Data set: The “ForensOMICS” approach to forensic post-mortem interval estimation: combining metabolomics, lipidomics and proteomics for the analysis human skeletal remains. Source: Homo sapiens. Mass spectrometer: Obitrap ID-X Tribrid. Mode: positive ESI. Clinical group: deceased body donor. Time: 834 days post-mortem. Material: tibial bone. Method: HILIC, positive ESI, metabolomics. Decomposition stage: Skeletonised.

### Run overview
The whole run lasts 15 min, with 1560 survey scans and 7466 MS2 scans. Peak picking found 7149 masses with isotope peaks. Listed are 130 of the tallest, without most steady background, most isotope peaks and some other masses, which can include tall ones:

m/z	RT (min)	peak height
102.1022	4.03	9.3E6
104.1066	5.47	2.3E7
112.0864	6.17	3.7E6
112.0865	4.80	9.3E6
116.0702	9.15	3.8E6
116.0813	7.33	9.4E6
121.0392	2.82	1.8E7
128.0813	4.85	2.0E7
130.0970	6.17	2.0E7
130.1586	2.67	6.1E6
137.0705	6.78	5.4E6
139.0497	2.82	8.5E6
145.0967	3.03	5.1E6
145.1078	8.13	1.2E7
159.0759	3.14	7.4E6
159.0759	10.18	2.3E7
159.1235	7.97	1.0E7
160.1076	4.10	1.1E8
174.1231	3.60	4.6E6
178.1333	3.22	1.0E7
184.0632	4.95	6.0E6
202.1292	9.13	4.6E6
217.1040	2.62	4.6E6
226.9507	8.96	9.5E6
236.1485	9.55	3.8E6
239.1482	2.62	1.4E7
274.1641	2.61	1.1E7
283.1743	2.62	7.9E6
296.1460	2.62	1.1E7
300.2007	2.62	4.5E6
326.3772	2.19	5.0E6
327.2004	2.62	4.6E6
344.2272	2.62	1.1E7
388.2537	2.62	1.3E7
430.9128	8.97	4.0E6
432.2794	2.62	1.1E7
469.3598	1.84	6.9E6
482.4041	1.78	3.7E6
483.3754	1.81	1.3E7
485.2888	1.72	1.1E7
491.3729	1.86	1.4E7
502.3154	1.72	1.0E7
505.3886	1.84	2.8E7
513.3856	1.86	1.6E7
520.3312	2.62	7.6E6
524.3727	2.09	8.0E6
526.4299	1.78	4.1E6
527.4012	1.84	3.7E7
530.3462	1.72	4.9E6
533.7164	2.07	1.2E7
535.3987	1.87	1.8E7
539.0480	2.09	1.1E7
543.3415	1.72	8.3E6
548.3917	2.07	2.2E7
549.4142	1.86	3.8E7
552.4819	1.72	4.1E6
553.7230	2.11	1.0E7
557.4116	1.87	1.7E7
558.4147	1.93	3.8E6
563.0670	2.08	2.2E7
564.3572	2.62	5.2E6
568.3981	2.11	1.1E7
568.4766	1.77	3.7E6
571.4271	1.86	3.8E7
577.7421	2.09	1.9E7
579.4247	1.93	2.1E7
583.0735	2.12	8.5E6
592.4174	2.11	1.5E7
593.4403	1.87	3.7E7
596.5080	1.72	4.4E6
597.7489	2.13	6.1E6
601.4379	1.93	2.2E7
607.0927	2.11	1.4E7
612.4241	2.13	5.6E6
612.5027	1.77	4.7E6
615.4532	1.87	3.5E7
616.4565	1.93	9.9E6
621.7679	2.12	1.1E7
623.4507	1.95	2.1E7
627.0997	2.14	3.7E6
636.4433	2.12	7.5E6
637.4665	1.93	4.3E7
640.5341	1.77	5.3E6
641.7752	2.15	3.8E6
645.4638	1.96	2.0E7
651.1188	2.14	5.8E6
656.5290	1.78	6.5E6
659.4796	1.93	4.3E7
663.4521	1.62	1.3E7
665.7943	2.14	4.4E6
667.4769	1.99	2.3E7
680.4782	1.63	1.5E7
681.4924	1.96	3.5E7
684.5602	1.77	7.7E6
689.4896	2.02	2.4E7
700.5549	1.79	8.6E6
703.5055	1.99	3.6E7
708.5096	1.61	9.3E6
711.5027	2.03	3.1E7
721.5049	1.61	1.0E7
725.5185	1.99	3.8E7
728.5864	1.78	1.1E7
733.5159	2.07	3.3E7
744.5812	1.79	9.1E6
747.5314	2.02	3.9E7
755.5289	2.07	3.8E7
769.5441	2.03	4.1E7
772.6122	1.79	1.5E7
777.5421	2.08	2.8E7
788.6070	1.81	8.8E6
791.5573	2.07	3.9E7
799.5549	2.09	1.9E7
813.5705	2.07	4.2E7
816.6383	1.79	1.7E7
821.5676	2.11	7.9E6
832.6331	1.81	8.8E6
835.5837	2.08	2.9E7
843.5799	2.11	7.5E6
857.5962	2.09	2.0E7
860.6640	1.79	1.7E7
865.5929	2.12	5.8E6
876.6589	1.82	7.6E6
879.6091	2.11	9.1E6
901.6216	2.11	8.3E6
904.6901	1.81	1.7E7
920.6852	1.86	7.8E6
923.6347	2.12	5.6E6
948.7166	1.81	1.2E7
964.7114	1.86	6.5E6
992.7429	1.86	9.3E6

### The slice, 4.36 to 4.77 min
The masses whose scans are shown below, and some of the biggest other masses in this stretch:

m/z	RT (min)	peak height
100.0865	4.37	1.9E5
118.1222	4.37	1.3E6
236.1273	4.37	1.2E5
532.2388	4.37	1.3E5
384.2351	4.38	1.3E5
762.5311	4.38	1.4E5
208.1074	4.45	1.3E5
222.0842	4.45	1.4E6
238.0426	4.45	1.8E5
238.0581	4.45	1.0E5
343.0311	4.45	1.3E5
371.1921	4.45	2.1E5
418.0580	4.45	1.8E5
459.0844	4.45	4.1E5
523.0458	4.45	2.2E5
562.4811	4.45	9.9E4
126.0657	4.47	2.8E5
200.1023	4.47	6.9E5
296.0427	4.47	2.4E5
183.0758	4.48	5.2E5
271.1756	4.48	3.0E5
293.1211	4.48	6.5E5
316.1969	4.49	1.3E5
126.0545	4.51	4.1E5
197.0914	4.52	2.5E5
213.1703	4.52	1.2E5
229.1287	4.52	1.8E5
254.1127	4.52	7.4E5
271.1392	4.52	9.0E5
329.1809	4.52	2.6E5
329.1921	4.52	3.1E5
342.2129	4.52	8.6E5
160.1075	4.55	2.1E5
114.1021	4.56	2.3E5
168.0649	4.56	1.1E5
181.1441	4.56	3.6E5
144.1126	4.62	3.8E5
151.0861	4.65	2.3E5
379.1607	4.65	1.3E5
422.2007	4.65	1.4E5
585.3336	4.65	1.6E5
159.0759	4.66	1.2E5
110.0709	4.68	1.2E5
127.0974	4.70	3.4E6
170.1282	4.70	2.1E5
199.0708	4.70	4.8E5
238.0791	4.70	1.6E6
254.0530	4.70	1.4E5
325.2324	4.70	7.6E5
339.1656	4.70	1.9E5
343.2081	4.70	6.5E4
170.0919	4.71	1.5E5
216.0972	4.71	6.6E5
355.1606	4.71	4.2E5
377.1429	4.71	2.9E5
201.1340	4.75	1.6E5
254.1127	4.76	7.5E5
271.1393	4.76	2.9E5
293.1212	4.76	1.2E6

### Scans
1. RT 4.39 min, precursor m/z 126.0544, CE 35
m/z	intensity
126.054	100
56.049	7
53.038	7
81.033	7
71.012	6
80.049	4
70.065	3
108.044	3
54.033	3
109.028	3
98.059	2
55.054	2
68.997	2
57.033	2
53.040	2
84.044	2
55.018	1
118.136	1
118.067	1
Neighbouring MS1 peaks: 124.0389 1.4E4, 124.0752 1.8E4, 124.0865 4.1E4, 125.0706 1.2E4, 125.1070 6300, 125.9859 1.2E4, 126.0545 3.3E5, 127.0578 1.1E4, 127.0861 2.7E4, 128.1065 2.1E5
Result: The ion is C6H8NO2+. Estimated probability 1.00.
Peaks: 53.038 = C4H5+; 54.033 = C3H4N+; 55.018 = C3H3O+; 55.054 = C4H7+; 56.049 = C3H6N+; 57.033 = C3H5O+; 68.997 = C3HO2+; 70.065 = C4H8N+; 71.012 = C3H3O2+; 80.049 = C5H6N+; 81.033 = C5H5O+; 84.044 = C4H6NO+; 98.059 = C5H8NO+; 108.044 = C6H6NO+; 109.028 = C6H5O2+; 126.054 = C6H8NO2+ precursor

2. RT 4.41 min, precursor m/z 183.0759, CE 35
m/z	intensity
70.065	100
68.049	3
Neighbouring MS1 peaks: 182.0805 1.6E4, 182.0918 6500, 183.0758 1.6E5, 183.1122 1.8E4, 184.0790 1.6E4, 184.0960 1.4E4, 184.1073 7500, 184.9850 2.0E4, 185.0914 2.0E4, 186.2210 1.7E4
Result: Likely formula C8H10N2O3 ([M+H]+, ion C8H11N2O3+). Estimated probability 0.88.
Peaks: 70.065 = C4H8N+

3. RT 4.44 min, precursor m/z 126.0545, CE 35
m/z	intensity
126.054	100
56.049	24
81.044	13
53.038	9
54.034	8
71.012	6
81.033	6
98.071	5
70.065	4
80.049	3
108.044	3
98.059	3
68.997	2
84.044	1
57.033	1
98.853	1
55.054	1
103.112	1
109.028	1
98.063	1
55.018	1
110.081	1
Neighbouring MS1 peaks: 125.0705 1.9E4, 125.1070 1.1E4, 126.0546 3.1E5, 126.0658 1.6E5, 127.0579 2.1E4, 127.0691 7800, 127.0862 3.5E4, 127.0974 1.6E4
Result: Likely formula C6H7NO2 ([M+H]+, ion C6H8NO2+). Estimated probability 0.95.
Peaks: 53.038 = C4H5+; 54.034 = C3H4N+; 55.018 = C3H3O+; 55.054 = C4H7+; 56.049 = C3H6N+; 57.033 = C3H5O+; 68.997 = C3HO2+; 70.065 = C4H8N+; 71.012 = C3H3O2+; 80.049 = C5H6N+; 81.033 = C5H5O+; 84.044 = C4H6NO+; 98.059 = C5H8NO+; 108.044 = C6H6NO+; 109.028 = C6H5O2+; 126.054 = C6H8NO2+ precursor
Candidates for C6H7NO2 [M+H]+, with the chance of each: 2-methyl-4H-1,4-oxazepin-5-one, CC1=CNC(=O)C=CO1, p=0.06; Cc1occc(=O)c1N (in silico), p=0.04; Cc1c(N)occc1=O (in silico), p=0.03; other, p=0.87

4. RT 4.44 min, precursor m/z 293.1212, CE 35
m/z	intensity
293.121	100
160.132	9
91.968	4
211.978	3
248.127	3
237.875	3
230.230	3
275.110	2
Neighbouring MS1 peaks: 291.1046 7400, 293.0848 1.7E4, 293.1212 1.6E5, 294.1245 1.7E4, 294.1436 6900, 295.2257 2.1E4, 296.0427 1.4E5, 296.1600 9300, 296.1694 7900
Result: Best ion formula, uncertain: C11H18N4NaO4+. This scan alone may not settle the call.

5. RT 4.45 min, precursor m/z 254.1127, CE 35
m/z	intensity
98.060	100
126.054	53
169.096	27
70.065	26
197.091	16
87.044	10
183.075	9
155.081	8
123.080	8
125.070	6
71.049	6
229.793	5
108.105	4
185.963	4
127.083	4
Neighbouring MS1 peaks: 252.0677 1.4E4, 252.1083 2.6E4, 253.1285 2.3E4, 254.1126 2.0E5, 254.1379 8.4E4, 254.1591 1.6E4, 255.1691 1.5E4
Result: The ion is C11H16N3O4+. Estimated probability 0.99. Likely class: Carboxylic acids and derivatives.
Peaks: 70.065 = C4H8N+; 71.049 = C4H7O+; 87.044 = C4H7O2+; 98.060 = C5H8NO+; 123.080 = C8H11O+; 125.070 = C6H9N2O+; 126.054 = C6H8NO2+; 155.081 = C7H11N2O2+; 169.096 = C8H13N2O2+; 183.075 = C8H11N2O3+; 197.091 = C9H13N2O3+

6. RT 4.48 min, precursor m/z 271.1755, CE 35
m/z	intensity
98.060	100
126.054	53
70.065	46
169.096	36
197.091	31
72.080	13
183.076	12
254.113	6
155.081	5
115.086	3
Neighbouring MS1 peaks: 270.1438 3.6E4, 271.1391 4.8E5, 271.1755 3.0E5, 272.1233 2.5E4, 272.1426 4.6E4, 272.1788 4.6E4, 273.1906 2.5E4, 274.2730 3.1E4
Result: Best ion formula, uncertain: C12H23N4O3+. Estimated probability 0.86. The spectrum may be mixed.
Peaks: 70.065 = C4H8N+; 72.080 = C4H10N+; 98.060 = C5H8NO+; 126.054 = C6H8NO2+; 155.081 = C7H11N2O2+; 169.096 = C8H13N2O2+; 183.076 = C8H11N2O3+; 197.091 = C9H13N2O3+

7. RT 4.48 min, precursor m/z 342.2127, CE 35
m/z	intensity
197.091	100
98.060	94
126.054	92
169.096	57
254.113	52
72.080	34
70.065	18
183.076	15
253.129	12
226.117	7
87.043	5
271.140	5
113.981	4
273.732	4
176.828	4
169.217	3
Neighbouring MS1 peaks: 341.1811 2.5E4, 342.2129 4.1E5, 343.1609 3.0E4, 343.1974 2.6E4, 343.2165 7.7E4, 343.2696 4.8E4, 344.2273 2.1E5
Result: No confident formula. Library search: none.

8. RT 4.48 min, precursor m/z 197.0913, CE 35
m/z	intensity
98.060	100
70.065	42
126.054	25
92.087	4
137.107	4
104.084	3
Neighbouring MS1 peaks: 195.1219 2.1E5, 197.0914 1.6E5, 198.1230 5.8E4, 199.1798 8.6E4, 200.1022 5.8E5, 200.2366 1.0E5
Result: The ion is C9H13N2O3+. Estimated probability 0.99.
Peaks: 70.065 = C4H8N+; 98.060 = C5H8NO+; 126.054 = C6H8NO2+

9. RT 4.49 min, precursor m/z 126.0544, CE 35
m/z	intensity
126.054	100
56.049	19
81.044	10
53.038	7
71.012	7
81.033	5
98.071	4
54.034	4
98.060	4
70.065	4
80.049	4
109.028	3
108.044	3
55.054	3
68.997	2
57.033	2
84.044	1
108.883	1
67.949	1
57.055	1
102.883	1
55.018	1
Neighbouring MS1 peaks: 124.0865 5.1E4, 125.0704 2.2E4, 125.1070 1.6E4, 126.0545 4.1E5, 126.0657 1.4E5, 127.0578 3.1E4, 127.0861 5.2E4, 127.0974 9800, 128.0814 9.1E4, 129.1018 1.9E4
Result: Likely formula C6H7NO2 ([M+H]+, ion C6H8NO2+). Estimated probability 0.96.
Peaks: 53.038 = C4H5+; 54.034 = C3H4N+; 55.018 = C3H3O+; 55.054 = C4H7+; 56.049 = C3H6N+; 57.033 = C3H5O+; 68.997 = C3HO2+; 70.065 = C4H8N+; 71.012 = C3H3O2+; 80.049 = C5H6N+; 81.033 = C5H5O+; 84.044 = C4H6NO+; 98.060 = C5H8NO+; 108.044 = C6H6NO+; 109.028 = C6H5O2+; 126.054 = C6H8NO2+ precursor
Candidates for C6H7NO2 [M+H]+, with the chance of each: 2-methyl-4H-1,4-oxazepin-5-one, CC1=CNC(=O)C=CO1, p=0.06; Cc1occc(=O)c1N (in silico), p=0.04; Cc1c(N)occc1=O (in silico), p=0.03; other, p=0.87

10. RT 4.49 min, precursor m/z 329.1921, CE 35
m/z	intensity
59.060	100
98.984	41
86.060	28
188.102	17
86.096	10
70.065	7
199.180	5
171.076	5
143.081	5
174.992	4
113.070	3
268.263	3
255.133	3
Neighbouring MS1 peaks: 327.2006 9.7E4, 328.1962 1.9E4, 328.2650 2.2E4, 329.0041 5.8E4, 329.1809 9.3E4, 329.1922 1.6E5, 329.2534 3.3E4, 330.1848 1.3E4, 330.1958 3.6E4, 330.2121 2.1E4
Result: No confident formula. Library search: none. The spectrum may be mixed.

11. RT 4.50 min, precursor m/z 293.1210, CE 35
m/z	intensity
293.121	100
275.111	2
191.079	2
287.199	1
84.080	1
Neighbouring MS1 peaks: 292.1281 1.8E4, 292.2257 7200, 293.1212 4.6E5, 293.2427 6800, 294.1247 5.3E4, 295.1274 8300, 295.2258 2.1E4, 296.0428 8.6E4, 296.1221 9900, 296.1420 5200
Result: The ion is C11H18N4NaO4+. Estimated probability 0.91.
Peaks: 84.080 = C5H10N+; 191.079 = C8H12N2NaO2+; 275.111 = C11H16N4NaO3+; 293.121 = C11H18N4NaO4+ precursor
Candidates for C11H18N4O4 [M+Na]+, with the chance of each: CC(C)(NC(=O)C1CCC(=O)N1)C(=O)NCC(N)=O (in silico), p=0.10; other, p=0.90

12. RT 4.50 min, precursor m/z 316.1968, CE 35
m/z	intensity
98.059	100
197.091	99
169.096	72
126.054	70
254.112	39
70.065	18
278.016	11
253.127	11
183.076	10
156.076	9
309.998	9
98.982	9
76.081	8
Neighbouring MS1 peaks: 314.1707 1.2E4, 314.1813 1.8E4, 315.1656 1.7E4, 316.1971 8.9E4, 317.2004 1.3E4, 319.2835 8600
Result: No confident formula. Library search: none.

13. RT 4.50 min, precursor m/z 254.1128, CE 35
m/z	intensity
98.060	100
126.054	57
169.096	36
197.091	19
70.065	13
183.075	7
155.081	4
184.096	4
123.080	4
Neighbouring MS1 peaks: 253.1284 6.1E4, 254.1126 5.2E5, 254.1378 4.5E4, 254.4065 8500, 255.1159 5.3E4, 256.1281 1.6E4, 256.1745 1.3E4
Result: The ion is C11H16N3O4+. Estimated probability 0.99. Likely class: Carboxylic acids and derivatives.
Peaks: 70.065 = C4H8N+; 98.060 = C5H8NO+; 126.054 = C6H8NO2+; 155.081 = C7H11N2O2+; 169.096 = C8H13N2O2+; 183.075 = C8H11N2O3+; 197.091 = C9H13N2O3+

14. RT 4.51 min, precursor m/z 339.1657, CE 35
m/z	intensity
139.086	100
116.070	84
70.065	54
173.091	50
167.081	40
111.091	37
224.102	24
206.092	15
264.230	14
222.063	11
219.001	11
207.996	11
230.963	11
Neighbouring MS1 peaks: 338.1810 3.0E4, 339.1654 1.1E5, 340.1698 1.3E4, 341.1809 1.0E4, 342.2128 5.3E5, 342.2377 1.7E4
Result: Likely formula C15H22N4O5 ([M+H]+, ion C15H23N4O5+). Estimated probability 0.72.
Peaks: 70.065 = C4H8N+; 111.091 = C6H11N2+; 116.070 = C5H10NO2+; 139.086 = C7H11N2O+; 167.081 = C8H11N2O2+; 173.091 = C7H13N2O3+; 206.092 = C10H12N3O2+; 222.063 = C10H10N2O4+•; 224.102 = C10H14N3O3+

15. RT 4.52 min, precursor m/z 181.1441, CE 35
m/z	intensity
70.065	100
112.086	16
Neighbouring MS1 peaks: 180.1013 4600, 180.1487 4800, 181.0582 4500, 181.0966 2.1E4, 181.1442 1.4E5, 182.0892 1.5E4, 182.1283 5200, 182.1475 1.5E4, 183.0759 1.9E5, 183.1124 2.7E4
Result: Likely formula C9H16N4 ([M+H]+, ion C9H17N4+). Estimated probability 0.87.
Peaks: 70.065 = C4H8N+; 112.086 = C5H10N3+

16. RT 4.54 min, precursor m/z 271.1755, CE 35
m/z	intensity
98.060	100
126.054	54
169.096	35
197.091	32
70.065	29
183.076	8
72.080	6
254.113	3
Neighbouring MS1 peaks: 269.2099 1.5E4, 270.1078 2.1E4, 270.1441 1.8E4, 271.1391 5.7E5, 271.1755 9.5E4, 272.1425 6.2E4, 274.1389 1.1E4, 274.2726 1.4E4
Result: Best ion formula, uncertain: C12H23N4O3+. Estimated probability 0.86. The spectrum may be mixed.
Peaks: 70.065 = C4H8N+; 72.080 = C4H10N+; 98.060 = C5H8NO+; 126.054 = C6H8NO2+; 169.096 = C8H13N2O2+; 183.076 = C8H11N2O3+; 197.091 = C9H13N2O3+

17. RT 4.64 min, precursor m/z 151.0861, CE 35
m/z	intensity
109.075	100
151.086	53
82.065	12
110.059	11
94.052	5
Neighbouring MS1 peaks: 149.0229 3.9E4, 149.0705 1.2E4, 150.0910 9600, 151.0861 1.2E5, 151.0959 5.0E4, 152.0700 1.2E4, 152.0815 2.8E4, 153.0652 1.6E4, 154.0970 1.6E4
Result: Likely formula C8H10N2O ([M+H]+, ion C8H11N2O+). Estimated probability 0.98.
Peaks: 82.065 = C5H8N+; 109.075 = C6H9N2+; 110.059 = C6H8NO+; 151.086 = C8H11N2O+ precursor

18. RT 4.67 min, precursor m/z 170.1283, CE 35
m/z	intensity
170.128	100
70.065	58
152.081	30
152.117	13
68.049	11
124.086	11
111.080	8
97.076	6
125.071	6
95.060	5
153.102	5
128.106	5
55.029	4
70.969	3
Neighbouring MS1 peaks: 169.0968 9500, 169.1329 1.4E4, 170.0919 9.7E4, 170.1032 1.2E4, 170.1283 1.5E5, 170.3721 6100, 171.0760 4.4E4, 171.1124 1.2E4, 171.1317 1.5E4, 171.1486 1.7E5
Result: The ion is C8H16N3O+. Estimated probability 0.98.
Peaks: 55.029 = C2H3N2+; 68.049 = C4H6N+; 70.065 = C4H8N+; 95.060 = C5H7N2+; 97.076 = C5H9N2+; 111.080 = C7H11O+; 124.086 = C6H10N3+; 125.071 = C6H9N2O+; 128.106 = C7H14NO+; 152.117 = C8H14N3+; 153.102 = C8H13N2O+; 170.128 = C8H16N3O+ precursor

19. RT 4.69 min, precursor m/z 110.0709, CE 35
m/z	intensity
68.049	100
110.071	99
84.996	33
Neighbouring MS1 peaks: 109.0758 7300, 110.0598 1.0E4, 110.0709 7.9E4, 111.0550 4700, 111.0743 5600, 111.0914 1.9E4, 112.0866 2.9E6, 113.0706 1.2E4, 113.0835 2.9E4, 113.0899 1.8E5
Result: Likely formula C5H7N3 ([M+H]+, ion C5H8N3+). This scan alone may not settle the call. Estimated probability 0.74.
Peaks: 68.049 = C4H6N+; 110.071 = C5H8N3+ precursor
Candidates for C5H7N3 [M+H]+, with the chance of each: 2-amino-4-methylpyrimidine, Cc1ccnc(N)n1, p=0.14; other, p=0.86

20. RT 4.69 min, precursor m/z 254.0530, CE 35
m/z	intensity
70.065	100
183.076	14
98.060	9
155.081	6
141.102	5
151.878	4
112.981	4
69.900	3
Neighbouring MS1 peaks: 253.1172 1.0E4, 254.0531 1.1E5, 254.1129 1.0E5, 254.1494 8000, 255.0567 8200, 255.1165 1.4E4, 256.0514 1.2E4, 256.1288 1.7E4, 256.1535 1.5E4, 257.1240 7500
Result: Likely formula C8H13N3O4 ([M+K]+, ion C8H13KN3O4+). Another ion of the same compound would help confirm this. Estimated probability 0.81. The spectrum may be mixed.
Peaks: 70.065 = C4H8N+; 98.060 = C5H8NO+; 141.102 = C7H13N2O+; 155.081 = C7H11N2O2+; 183.076 = C8H11N2O3+

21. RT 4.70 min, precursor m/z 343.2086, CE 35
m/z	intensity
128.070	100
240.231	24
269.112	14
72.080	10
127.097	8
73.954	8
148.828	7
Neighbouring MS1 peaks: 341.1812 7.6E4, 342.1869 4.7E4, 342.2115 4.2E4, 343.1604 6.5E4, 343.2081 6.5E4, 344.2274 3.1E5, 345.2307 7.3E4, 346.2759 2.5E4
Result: No confident formula. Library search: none.

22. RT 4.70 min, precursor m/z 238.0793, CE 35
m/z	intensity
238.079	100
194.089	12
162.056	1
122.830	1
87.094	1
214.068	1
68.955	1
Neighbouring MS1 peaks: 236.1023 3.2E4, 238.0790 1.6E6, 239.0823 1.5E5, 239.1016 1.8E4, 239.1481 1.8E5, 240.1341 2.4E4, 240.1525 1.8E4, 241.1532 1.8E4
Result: Comes out with scan 20, and the two masses fit one molecule, C8H13N3O4, as [M+K]+ there and [M+Na]+ here. So this ion is probably C8H13N3NaO4+.
Peaks: 194.089 = C7H13N3NaO2+; 238.079 = C8H13N3NaO4+ precursor

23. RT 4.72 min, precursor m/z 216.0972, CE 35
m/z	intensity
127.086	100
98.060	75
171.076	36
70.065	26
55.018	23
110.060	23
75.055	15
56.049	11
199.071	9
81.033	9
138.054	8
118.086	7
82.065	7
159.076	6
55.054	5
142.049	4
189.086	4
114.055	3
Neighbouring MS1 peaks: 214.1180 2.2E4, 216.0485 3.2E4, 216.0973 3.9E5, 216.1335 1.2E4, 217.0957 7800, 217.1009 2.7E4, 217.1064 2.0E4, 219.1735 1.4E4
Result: Comes out with scan 20, and the two masses fit one molecule, C8H13N3O4, as [M+K]+ there and [M+H]+ here. The ion is then C8H14N3O4+.
Peaks: 55.018 = C3H3O+; 55.054 = C4H7+; 56.049 = C3H6N+; 70.065 = C4H8N+; 75.055 = C2H7N2O+; 81.033 = C5H5O+; 82.065 = C5H8N+; 98.060 = C5H8NO+; 110.060 = C6H8NO+; 118.086 = C5H12NO2+; 127.086 = C6H11N2O+; 138.054 = C7H8NO2+; 159.076 = C6H11N2O3+; 171.076 = C7H11N2O3+; 199.071 = C8H11N2O4+

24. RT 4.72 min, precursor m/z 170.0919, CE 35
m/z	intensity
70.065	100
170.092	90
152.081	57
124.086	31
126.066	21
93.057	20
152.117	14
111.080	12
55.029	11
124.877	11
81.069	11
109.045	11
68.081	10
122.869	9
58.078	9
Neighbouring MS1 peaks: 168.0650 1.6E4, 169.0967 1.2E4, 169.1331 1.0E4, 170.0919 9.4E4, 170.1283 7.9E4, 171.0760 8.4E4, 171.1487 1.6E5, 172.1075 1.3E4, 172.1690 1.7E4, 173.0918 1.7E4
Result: Likely formula C7H11N3O2 ([M+H]+, ion C7H12N3O2+). Estimated probability 0.75. The spectrum may be mixed.
Peaks: 55.029 = C2H3N2+; 70.065 = C4H8N+; 81.069 = C6H9+; 93.057 = C6H7N+•; 124.086 = C6H10N3+; 126.066 = C5H8N3O+; 152.081 = C7H10N3O+; 170.092 = C7H12N3O2+ precursor

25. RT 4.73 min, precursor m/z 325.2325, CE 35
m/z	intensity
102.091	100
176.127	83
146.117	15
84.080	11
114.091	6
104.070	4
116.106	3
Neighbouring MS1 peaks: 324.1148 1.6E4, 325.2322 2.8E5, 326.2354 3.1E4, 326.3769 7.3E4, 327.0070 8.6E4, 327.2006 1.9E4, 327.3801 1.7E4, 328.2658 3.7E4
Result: Tentative formulas, best first: C14H33N2O6+ 0.34. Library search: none.

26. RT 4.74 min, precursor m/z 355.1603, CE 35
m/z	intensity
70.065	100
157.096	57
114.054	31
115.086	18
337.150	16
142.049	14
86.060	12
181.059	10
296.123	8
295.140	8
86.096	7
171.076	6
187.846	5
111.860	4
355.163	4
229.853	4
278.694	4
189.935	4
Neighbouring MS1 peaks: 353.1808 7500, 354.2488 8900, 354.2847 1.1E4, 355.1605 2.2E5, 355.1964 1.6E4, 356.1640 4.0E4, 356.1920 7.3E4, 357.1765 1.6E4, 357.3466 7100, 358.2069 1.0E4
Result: Best ion formula, uncertain: C15H23N4O6+. Estimated probability 0.50.
Peaks: 70.065 = C4H8N+; 86.060 = C4H8NO+; 86.096 = C5H12N+; 114.054 = C5H8NO2+; 115.086 = C5H11N2O+; 142.049 = C6H8NO3+; 157.096 = C7H13N2O2+; 171.076 = C7H11N2O3+; 181.059 = C8H9N2O3+; 296.123 = C13H18N3O5+; 337.150 = C15H21N4O5+; 355.163 = C15H23N4O6+ precursor

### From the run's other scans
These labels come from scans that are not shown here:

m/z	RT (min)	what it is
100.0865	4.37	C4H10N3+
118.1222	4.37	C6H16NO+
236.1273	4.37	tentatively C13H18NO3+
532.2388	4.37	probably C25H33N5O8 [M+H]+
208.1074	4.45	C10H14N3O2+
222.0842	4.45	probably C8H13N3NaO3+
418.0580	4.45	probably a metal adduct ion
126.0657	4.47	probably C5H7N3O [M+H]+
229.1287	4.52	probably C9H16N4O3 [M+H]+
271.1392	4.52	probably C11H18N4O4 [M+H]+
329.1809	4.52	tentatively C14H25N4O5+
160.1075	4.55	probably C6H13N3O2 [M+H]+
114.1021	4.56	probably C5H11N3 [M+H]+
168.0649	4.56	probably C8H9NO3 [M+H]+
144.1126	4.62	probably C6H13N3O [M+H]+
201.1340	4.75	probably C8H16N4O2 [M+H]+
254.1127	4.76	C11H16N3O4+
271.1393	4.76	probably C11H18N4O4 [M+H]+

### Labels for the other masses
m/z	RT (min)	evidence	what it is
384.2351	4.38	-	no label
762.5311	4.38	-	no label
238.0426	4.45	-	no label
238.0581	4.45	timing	probably [M+K]+ of the molecule that gives 222.0842 (C8H13N3O3)
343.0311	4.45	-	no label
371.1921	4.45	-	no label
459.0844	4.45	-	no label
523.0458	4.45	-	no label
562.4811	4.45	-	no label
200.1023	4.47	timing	probably [M+NH4]+ of the molecule that gives 183.0758 (C8H10N2O3)
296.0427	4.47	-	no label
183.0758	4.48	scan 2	probably C8H10N2O3 [M+H]+
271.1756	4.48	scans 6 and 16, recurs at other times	tentatively C12H23N4O3+ (the spectrum may be mixed) (perhaps background, or a peak's tail)
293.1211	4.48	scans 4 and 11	tentatively C11H18N4NaO4+
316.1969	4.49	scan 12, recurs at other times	no label (perhaps background, or a peak's tail)
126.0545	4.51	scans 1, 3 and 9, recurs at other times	probably C6H7NO2 [M+H]+ (perhaps background, or a peak's tail)
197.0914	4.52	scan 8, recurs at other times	C9H13N2O3+ (perhaps background, or a peak's tail)
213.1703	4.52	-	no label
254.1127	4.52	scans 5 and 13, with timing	probably [M+H-NH3]+ of the molecule that gives 271.1392 (C11H18N4O4)
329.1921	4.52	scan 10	no label
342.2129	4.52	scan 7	no label
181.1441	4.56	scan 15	probably C9H16N4 [M+H]+
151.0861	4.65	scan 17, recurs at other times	probably C8H10N2O [M+H]+ (perhaps background, or a peak's tail)
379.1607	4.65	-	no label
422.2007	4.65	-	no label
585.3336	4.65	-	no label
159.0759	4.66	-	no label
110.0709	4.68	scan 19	probably C5H7N3 [M+H]+
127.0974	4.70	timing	probably [M+NH4]+ of the molecule that gives 110.0709 (C5H7N3)
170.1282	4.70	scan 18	C8H16N3O+
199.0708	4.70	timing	probably [M+H-NH3]+ of the molecule that gives 216.0972 (C8H13N3O4)
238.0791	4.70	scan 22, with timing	probably [M+Na]+ of the molecule that gives 216.0972 (C8H13N3O4)
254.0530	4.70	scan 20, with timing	probably [M+K]+ of the molecule that gives 216.0972 (C8H13N3O4)
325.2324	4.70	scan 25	no label
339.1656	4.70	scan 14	probably C15H22N4O5 [M+H]+
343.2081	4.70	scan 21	no label
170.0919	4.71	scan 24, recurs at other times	probably C7H11N3O2 [M+H]+ (the spectrum may be mixed) (perhaps background, or a peak's tail)
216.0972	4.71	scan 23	probably C8H13N3O4 [M+H]+
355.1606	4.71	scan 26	tentatively C15H23N4O6+
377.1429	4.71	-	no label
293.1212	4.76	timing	probably [M+Na]+ of the molecule that gives 271.1393 (C11H18N4O4)

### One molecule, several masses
- At 4.45 min, 2 masses probably come from one molecule, C8H13N3O3: 222.0842 [M+Na]+ and 238.0581 [M+K]+.
- At 4.48 min, 2 masses probably come from one molecule, C8H10N2O3: 183.0758 [M+H]+ and 200.1023 [M+NH4]+.
- At 4.52 min, 2 masses probably come from one molecule, C11H18N4O4: 271.1392 [M+H]+ and 254.1127 [M+H-NH3]+.
- At 4.68 min, 2 masses probably come from one molecule, C5H7N3: 110.0709 [M+H]+ and 127.0974 [M+NH4]+.
- At 4.71 min, 4 masses probably come from one molecule, C8H13N3O4: 216.0972 [M+H]+, 238.0791 [M+Na]+, 254.0530 [M+K]+ and 199.0708 [M+H-NH3]+.
- At 4.76 min, 2 masses probably come from one molecule, C11H18N4O4: 271.1393 [M+H]+ and 293.1212 [M+Na]+.